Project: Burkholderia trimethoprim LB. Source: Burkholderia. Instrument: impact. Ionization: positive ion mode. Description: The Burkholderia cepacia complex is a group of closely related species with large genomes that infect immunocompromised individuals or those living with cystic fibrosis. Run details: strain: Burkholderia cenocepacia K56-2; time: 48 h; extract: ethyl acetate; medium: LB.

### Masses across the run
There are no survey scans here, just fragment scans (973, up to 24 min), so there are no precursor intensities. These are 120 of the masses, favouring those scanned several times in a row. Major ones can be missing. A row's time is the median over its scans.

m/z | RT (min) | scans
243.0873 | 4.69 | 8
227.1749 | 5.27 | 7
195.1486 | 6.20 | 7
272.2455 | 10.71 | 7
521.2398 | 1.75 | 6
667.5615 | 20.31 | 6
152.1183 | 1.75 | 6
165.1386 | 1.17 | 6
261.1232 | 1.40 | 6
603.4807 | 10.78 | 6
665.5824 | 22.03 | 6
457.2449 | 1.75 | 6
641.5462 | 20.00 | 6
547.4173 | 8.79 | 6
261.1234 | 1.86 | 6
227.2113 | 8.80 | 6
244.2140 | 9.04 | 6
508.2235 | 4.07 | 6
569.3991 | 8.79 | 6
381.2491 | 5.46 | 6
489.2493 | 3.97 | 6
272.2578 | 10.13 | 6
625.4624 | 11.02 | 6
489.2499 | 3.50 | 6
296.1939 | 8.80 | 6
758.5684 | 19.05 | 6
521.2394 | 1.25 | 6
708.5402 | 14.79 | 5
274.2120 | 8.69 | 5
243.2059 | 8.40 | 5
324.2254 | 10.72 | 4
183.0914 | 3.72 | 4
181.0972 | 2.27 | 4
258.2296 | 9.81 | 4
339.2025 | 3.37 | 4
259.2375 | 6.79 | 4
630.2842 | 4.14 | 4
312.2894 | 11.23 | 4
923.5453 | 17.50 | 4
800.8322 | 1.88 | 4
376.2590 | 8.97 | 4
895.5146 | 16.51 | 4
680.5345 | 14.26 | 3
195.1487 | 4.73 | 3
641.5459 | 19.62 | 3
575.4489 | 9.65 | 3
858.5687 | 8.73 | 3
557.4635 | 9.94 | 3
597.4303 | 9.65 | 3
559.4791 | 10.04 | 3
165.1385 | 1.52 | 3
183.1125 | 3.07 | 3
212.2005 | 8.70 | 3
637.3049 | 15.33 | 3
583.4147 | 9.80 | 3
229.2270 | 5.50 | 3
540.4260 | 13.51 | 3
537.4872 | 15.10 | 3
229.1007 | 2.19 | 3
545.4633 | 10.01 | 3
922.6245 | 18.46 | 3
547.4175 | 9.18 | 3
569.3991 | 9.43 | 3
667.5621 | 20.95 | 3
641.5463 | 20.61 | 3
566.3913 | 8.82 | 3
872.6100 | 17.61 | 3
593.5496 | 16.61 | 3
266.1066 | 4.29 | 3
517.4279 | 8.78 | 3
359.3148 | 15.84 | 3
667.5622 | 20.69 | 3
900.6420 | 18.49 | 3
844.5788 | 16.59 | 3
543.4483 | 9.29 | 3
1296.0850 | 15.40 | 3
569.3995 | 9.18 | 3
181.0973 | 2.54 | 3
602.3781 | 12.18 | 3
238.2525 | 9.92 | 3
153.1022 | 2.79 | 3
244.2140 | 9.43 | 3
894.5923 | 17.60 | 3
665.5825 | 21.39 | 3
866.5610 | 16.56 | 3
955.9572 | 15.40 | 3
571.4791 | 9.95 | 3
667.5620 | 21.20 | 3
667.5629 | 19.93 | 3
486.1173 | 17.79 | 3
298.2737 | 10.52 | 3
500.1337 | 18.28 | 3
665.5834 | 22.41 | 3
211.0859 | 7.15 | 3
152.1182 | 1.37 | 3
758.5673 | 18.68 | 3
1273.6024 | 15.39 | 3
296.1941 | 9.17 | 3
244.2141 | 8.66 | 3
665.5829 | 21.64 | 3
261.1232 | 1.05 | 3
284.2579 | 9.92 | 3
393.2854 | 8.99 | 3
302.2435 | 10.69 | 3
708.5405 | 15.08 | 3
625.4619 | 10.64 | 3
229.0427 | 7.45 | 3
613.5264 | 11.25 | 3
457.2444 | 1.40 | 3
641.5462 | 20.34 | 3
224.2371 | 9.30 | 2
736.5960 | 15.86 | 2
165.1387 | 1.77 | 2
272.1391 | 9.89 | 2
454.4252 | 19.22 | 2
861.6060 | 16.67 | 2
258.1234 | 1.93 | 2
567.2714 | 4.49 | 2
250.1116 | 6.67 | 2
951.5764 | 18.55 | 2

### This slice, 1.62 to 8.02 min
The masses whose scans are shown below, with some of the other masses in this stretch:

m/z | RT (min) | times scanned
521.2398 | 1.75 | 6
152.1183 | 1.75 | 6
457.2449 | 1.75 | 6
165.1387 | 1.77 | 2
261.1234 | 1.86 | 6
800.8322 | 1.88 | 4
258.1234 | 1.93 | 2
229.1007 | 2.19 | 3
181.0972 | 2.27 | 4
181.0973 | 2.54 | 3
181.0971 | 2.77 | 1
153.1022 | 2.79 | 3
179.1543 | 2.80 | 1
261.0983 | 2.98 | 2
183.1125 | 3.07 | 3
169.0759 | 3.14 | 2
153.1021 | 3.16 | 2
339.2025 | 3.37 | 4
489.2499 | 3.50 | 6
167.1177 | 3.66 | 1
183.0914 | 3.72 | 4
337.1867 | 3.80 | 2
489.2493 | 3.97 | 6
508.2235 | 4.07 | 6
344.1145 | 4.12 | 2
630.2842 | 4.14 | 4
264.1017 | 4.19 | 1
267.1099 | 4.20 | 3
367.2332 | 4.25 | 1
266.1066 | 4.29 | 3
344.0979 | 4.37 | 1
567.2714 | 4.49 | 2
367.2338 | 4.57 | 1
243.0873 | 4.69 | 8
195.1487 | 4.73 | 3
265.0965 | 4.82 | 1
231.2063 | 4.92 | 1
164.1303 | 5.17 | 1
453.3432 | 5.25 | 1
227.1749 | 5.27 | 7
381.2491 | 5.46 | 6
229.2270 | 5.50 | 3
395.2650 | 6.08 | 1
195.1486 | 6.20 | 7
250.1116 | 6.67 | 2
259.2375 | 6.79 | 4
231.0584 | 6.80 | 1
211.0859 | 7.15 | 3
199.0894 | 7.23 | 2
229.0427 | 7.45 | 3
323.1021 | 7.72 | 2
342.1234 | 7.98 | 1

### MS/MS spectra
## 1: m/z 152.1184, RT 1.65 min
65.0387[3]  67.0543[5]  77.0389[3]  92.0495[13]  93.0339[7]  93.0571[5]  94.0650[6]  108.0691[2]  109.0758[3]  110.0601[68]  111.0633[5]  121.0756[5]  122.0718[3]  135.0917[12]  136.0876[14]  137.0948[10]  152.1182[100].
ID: Ion C8H14N3+, likely [M+H]+ of C8H13N3; structure open.

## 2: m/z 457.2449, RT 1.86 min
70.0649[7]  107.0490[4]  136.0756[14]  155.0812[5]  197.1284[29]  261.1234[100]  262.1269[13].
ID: Tentatively Mabetailiamide, CC(C)C1NC(=O)C2CCCN2C(=O)C(Cc2ccc(O)cc2)NC(=O)C2CCCN2C1=O or a related isomer (C24H32N4O5, [M+H]+).
Annotated peaks: 261.1234 C14H17N2O3+; 197.1284 C10H17N2O2+; 155.0812 C7H11N2O2+; 136.0756 C8H10NO+; 107.0490 C7H7O+; 70.0649 C4H8N+

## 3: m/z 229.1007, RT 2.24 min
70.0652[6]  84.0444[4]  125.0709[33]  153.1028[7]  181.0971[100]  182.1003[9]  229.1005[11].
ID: Tentatively cyclo(methionylpropyl), CSCCC1NC(=O)C2CCCN2C1=O or a related isomer (C10H16N2O2S, [M+H]+).
Annotated peaks: 229.1005 C10H17N2O2S+ precursor; 181.0971 C9H13N2O2+ (loss of CH4S); 153.1028 C8H13N2O+ (loss of C2H4OS); 125.0709 C6H9N2O+; 84.0444 C4H6NO+; 70.0652 C4H8N+

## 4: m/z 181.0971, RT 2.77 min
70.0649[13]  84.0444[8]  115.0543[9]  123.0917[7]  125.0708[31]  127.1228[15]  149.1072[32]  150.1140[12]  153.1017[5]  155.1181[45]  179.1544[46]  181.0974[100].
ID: Composition C9H13N2O2+; not identified further.

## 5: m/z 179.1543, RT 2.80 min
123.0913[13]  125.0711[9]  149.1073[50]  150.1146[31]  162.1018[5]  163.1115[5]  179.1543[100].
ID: Ion C11H19N2+, likely [M+H]+ of C11H18N2; structure open.
Candidates for C11H18N2 [M+H]+, with the chance of each: 2-butan-2-yl-3,5,6-trimethylpyrazine, CCC(C)c1nc(C)c(C)nc1C 0.45; CCC(C)c1cnc(C(C)C)cn1 0.10; CCCc1nc(C)c(CC)nc1C (in silico) 0.04; not listed 0.41
Annotated peaks: 179.1543 C11H19N2+ precursor; 150.1146 C9H14N2+•; 149.1073 C9H13N2+ (loss of C2H6); 123.0913 C7H11N2+ (loss of C4H8)

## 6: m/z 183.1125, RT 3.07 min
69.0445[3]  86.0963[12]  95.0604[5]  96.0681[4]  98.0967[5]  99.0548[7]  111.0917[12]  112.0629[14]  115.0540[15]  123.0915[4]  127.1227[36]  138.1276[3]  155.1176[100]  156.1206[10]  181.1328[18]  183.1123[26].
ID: Ion C9H15N2O2+, likely [M+H]+ of C9H14N2O2; structure open.
Candidates for C9H14N2O2 [M+H]+, with the chance of each: Cyclo(dehydroala-Leu), C=C1NC(=O)C(CC(C)C)NC1=O 0.25; Brevibactin B, CC=C1NC(=O)C(C(C)C)NC1=O 0.04; not listed 0.71
Annotated peaks: 183.1123 C9H15N2O2+ precursor; 155.1176 C8H15N2O+ (loss of CO); 127.1227 C7H15N2+ (loss of C2O2); 111.0917 C6H11N2+ (loss of C3H4O2); 99.0548 C4H7N2O+ (loss of C5H8O); 98.0967 C6H12N+ (loss of C3H3NO2); 95.0604 C5H7N2+ (loss of C4H8O2); 86.0963 C5H12N+ (loss of C4H3NO2)

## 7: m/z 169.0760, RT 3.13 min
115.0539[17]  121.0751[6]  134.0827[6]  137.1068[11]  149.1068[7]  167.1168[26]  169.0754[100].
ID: Composition C11H9N2+; not identified further.

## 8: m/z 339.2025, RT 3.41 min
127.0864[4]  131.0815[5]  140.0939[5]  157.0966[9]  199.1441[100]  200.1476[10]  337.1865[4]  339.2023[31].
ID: Ranked ion formulas (unconfirmed): C16H27N4O4+ 0.56. Top candidate: [M+H]+ of C16H26N4O4. If C16H27N4O4+: peaks explained: 199.1441 C10H19N2O2+, 157.0966 C7H13N2O2+, 131.0815 C5H11N2O2+.

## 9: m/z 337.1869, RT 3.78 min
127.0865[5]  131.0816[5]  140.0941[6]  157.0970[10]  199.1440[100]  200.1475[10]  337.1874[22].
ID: Fragments with one fitting formula: 157.0970 C7H13N2O2+. Ranked ion formulas (unconfirmed): C16H25N4O4+ 0.42.

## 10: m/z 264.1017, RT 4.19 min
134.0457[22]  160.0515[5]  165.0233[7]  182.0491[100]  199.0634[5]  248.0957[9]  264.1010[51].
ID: Ion formula probably C17H14NO2+. This scan alone may not settle the call. Some main peaks are unassigned, so the spectrum may be mixed.

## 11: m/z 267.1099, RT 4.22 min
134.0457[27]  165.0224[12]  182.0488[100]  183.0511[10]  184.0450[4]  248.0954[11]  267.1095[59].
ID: [M+H]+ of C11H15N5OS; best candidate, uncertain: CSc1nc(NCC=C(C)CO)c2[nH]cnc2n1. Class: Imidazopyrimidines. What was isolated is the M+1 isotope of that ion.

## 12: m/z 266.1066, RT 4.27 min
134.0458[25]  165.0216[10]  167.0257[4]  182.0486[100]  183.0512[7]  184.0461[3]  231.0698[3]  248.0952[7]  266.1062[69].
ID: [M+H]+ of C11H15N5OS, probably CSc1nc(NCC=C(C)CO)c2[nH]cnc2n1. Class: Imidazopyrimidines.
Candidates for C11H15N5OS [M+H]+, with the chance of each: CSc1nc(NCC=C(C)CO)c2[nH]cnc2n1 0.73; not listed 0.27
Annotated peaks: 248.0952 C11H14N5S+ (loss of H2O); 182.0486 C6H8N5S+ (piece *Nc1nc(SC)nc2nc[nH]c12); 165.0216 C6H5N4S+ (piece *c1nc(SC)nc2nc[nH]c12); 134.0458 C5H4N5+

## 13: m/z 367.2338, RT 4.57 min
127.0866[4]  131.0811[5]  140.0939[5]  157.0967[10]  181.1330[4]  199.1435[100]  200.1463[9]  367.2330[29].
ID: Fragments with one fitting formula: 157.0967 C7H13N2O2+, 131.0811 C5H11N2O2+. Ranked ion formulas (unconfirmed): C18H31N4O4+ 0.45.

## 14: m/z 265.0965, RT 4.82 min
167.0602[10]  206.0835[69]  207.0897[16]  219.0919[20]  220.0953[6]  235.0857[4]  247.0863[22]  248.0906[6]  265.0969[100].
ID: [M+H]+ of C16H12N2O2, probably Perlolyrine, OCc1ccc(-c2nccc3c2[nH]c2ccccc23)o1.
Candidates for C16H12N2O2 [M+H]+, with the chance of each: Perlolyrine, OCc1ccc(-c2nccc3c2[nH]c2ccccc23)o1 0.74; not listed 0.26
Annotated peaks: 265.0969 C16H13N2O2+ precursor; 247.0863 C16H11N2O+ (loss of H2O); 235.0857 C15H11N2O+ (loss of CH2O); 219.0919 C15H11N2+ (loss of CH2O2); 206.0835 C14H10N2+•; 167.0602 C11H7N2+ (piece *c1nccc2c1[nH]c1ccccc12)

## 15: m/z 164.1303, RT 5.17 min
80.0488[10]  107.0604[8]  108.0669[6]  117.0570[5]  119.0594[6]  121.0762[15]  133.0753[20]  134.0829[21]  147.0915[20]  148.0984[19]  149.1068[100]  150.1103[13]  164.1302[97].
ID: Fragments with one fitting formula: 149.1068 C9H13N2+, 121.0762 C7H9N2+, 107.0604 C6H7N2+.

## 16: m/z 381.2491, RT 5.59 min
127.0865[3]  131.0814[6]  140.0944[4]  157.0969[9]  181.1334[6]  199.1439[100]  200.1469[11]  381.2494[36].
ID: Ion formula probably C19H33N4O4+.
Annotated peaks: 381.2494 C19H33N4O4+ precursor; 199.1439 C10H19N2O2+; 181.1334 C10H17N2O+; 157.0969 C7H13N2O2+; 131.0814 C5H11N2O2+

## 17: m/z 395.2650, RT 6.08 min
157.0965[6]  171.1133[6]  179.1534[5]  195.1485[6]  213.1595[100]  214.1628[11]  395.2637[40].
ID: Ranked ion formulas (unconfirmed): C20H35N4O4+ 0.43.

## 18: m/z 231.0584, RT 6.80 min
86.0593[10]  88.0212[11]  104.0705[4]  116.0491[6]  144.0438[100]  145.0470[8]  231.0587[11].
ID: [M+H]+ of C12H10N2OS; best candidate, uncertain: 3-(4,5-dihydro-1,3-thiazole-2-carbonyl)-1H-indole, O=C(C1=NCCS1)c1c[nH]c2ccccc12. Class: Indoles and derivatives.
Candidates for C12H10N2OS [M+H]+, with the chance of each: 3-(4,5-dihydro-1,3-thiazole-2-carbonyl)-1H-indole, O=C(C1=NCCS1)c1c[nH]c2ccccc12 0.56; not listed 0.44
Annotated peaks: 231.0587 C12H11N2OS+ precursor; 144.0438 C9H6NO+ (loss of C3H5NS); 116.0491 C8H6N+; 88.0212 C3H6NS+

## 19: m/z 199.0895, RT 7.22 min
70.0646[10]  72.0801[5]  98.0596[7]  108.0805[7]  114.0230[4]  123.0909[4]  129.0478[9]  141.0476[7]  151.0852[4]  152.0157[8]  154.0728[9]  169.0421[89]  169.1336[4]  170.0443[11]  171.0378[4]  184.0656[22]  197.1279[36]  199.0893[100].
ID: Ion C9H15N2OS+, likely [M+H]+ of C9H14N2OS; structure open.
Annotated peaks: 199.0893 C9H15N2OS+ precursor; 184.0656 C8H12N2OS+•; 169.0421 C7H9N2OS+ (loss of C2H6); 141.0476 C6H9N2S+ (loss of C3H6O); 129.0478 C5H9N2S+ (loss of C4H6O); 123.0909 C7H11N2+ (loss of C2H4OS); 108.0805 C7H10N+ (loss of C2H5NOS); 98.0596 C5H8NO+; 72.0801 C4H10N+; 70.0646 C4H8N+

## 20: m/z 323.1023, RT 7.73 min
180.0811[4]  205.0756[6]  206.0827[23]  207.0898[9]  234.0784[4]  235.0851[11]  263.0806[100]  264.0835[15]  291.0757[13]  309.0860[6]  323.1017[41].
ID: Tentatively COC(=O)c1cc2c([nH]c3ccccc32)c(-c2ccc(CO)o2)n1 or a related isomer (C18H14N2O4, [M+H]+).
Candidates for C18H14N2O4 [M+H]+, with the chance of each: COC(=O)c1cc2c([nH]c3ccccc32)c(-c2ccc(CO)o2)n1 0.39; not listed 0.61
Annotated peaks: 323.1017 C18H15N2O4+ precursor; 309.0860 C17H13N2O4+ (loss of CH2); 291.0757 C17H11N2O3+ (loss of CH4O); 263.0806 C16H11N2O2+ (loss of C2H4O2); 235.0851 C15H11N2O+ (loss of C3H4O3); 206.0827 C14H10N2+•; 205.0756 C14H9N2+

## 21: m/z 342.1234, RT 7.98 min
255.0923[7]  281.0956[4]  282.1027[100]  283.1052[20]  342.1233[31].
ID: Tentatively COC(=O)c1cc2c([nH]c3ccccc32)c(-c2c[nH]c3ccccc23)n1 or a related isomer (C21H15N3O2, [M+H]+).
Candidates for C21H15N3O2 [M+H]+, with the chance of each: COC(=O)c1cc2c([nH]c3ccccc32)c(-c2c[nH]c3ccccc23)n1 0.27; COC(=O)c1cc2c([nH]c3ccccc32)c(-c2cc3ccccc3[nH]2)n1 0.17; not listed 0.56
Annotated peaks: 342.1233 C21H16N3O2+ precursor; 282.1027 C19H12N3+ (loss of C2H4O2)

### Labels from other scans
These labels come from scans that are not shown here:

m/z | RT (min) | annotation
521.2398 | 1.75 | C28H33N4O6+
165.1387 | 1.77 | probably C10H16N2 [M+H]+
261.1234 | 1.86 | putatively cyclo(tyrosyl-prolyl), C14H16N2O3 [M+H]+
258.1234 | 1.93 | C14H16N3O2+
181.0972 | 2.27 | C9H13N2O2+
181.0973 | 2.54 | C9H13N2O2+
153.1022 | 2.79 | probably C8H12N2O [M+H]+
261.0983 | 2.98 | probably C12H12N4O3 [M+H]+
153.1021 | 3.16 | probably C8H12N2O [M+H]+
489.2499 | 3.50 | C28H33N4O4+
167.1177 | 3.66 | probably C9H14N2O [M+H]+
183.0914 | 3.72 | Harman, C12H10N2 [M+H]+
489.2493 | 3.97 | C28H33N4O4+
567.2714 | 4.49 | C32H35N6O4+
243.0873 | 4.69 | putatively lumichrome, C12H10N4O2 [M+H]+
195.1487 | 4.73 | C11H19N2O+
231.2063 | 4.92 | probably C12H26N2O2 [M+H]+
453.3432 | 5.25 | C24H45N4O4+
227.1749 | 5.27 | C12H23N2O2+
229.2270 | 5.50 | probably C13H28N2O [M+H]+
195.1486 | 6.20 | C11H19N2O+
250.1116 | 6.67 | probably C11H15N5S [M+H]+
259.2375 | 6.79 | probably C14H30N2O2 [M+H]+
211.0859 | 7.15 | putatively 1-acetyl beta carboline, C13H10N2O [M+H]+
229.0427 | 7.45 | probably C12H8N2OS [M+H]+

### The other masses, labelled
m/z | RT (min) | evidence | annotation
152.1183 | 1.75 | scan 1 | probably C8H13N3 [M+H]+
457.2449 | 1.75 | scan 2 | tentatively Mabetailiamide or an isomer, C24H32N4O5 [M+H]+
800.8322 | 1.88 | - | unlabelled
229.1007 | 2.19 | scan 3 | tentatively cyclo(methionylpropyl) or an isomer, C10H16N2O2S [M+H]+
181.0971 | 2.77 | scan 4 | probably C9H13N2O2+
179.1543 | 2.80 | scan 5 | probably C11H18N2 [M+H]+
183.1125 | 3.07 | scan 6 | probably C9H14N2O2 [M+H]+
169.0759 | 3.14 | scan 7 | probably C11H9N2+
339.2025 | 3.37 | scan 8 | unlabelled
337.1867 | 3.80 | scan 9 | unlabelled
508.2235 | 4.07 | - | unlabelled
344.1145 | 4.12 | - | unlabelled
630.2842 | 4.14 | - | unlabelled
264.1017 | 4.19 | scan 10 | tentatively C17H14NO2+ (the spectrum may be mixed)
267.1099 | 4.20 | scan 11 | perhaps an isotope peak of C11H16N5OS+
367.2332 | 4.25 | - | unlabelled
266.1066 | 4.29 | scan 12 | likely CSc1nc(NCC=C(C)CO)c2[nH]cnc2n1, C11H15N5OS [M+H]+
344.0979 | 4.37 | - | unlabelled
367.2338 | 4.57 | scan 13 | unlabelled
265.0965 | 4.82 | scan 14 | likely Perlolyrine, C16H12N2O2 [M+H]+
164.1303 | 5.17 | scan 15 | unlabelled
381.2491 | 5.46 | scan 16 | tentatively C19H33N4O4+
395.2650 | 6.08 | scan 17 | unlabelled
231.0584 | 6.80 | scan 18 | tentatively 3-(4,5-dihydro-1,3-thiazole-2-carbonyl)-1H-indole, C12H10N2OS [M+H]+
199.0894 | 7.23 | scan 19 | probably C9H14N2OS [M+H]+
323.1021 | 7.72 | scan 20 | tentatively COC(=O)c1cc2c([nH]c3ccccc32)c(-c2ccc(CO)o2)n1 or an isomer, C18H14N2O4 [M+H]+
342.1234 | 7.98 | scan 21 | tentatively COC(=O)c1cc2c([nH]c3ccccc32)c(-c2c[nH]c3ccccc23)n1 or an isomer, C21H15N3O2 [M+H]+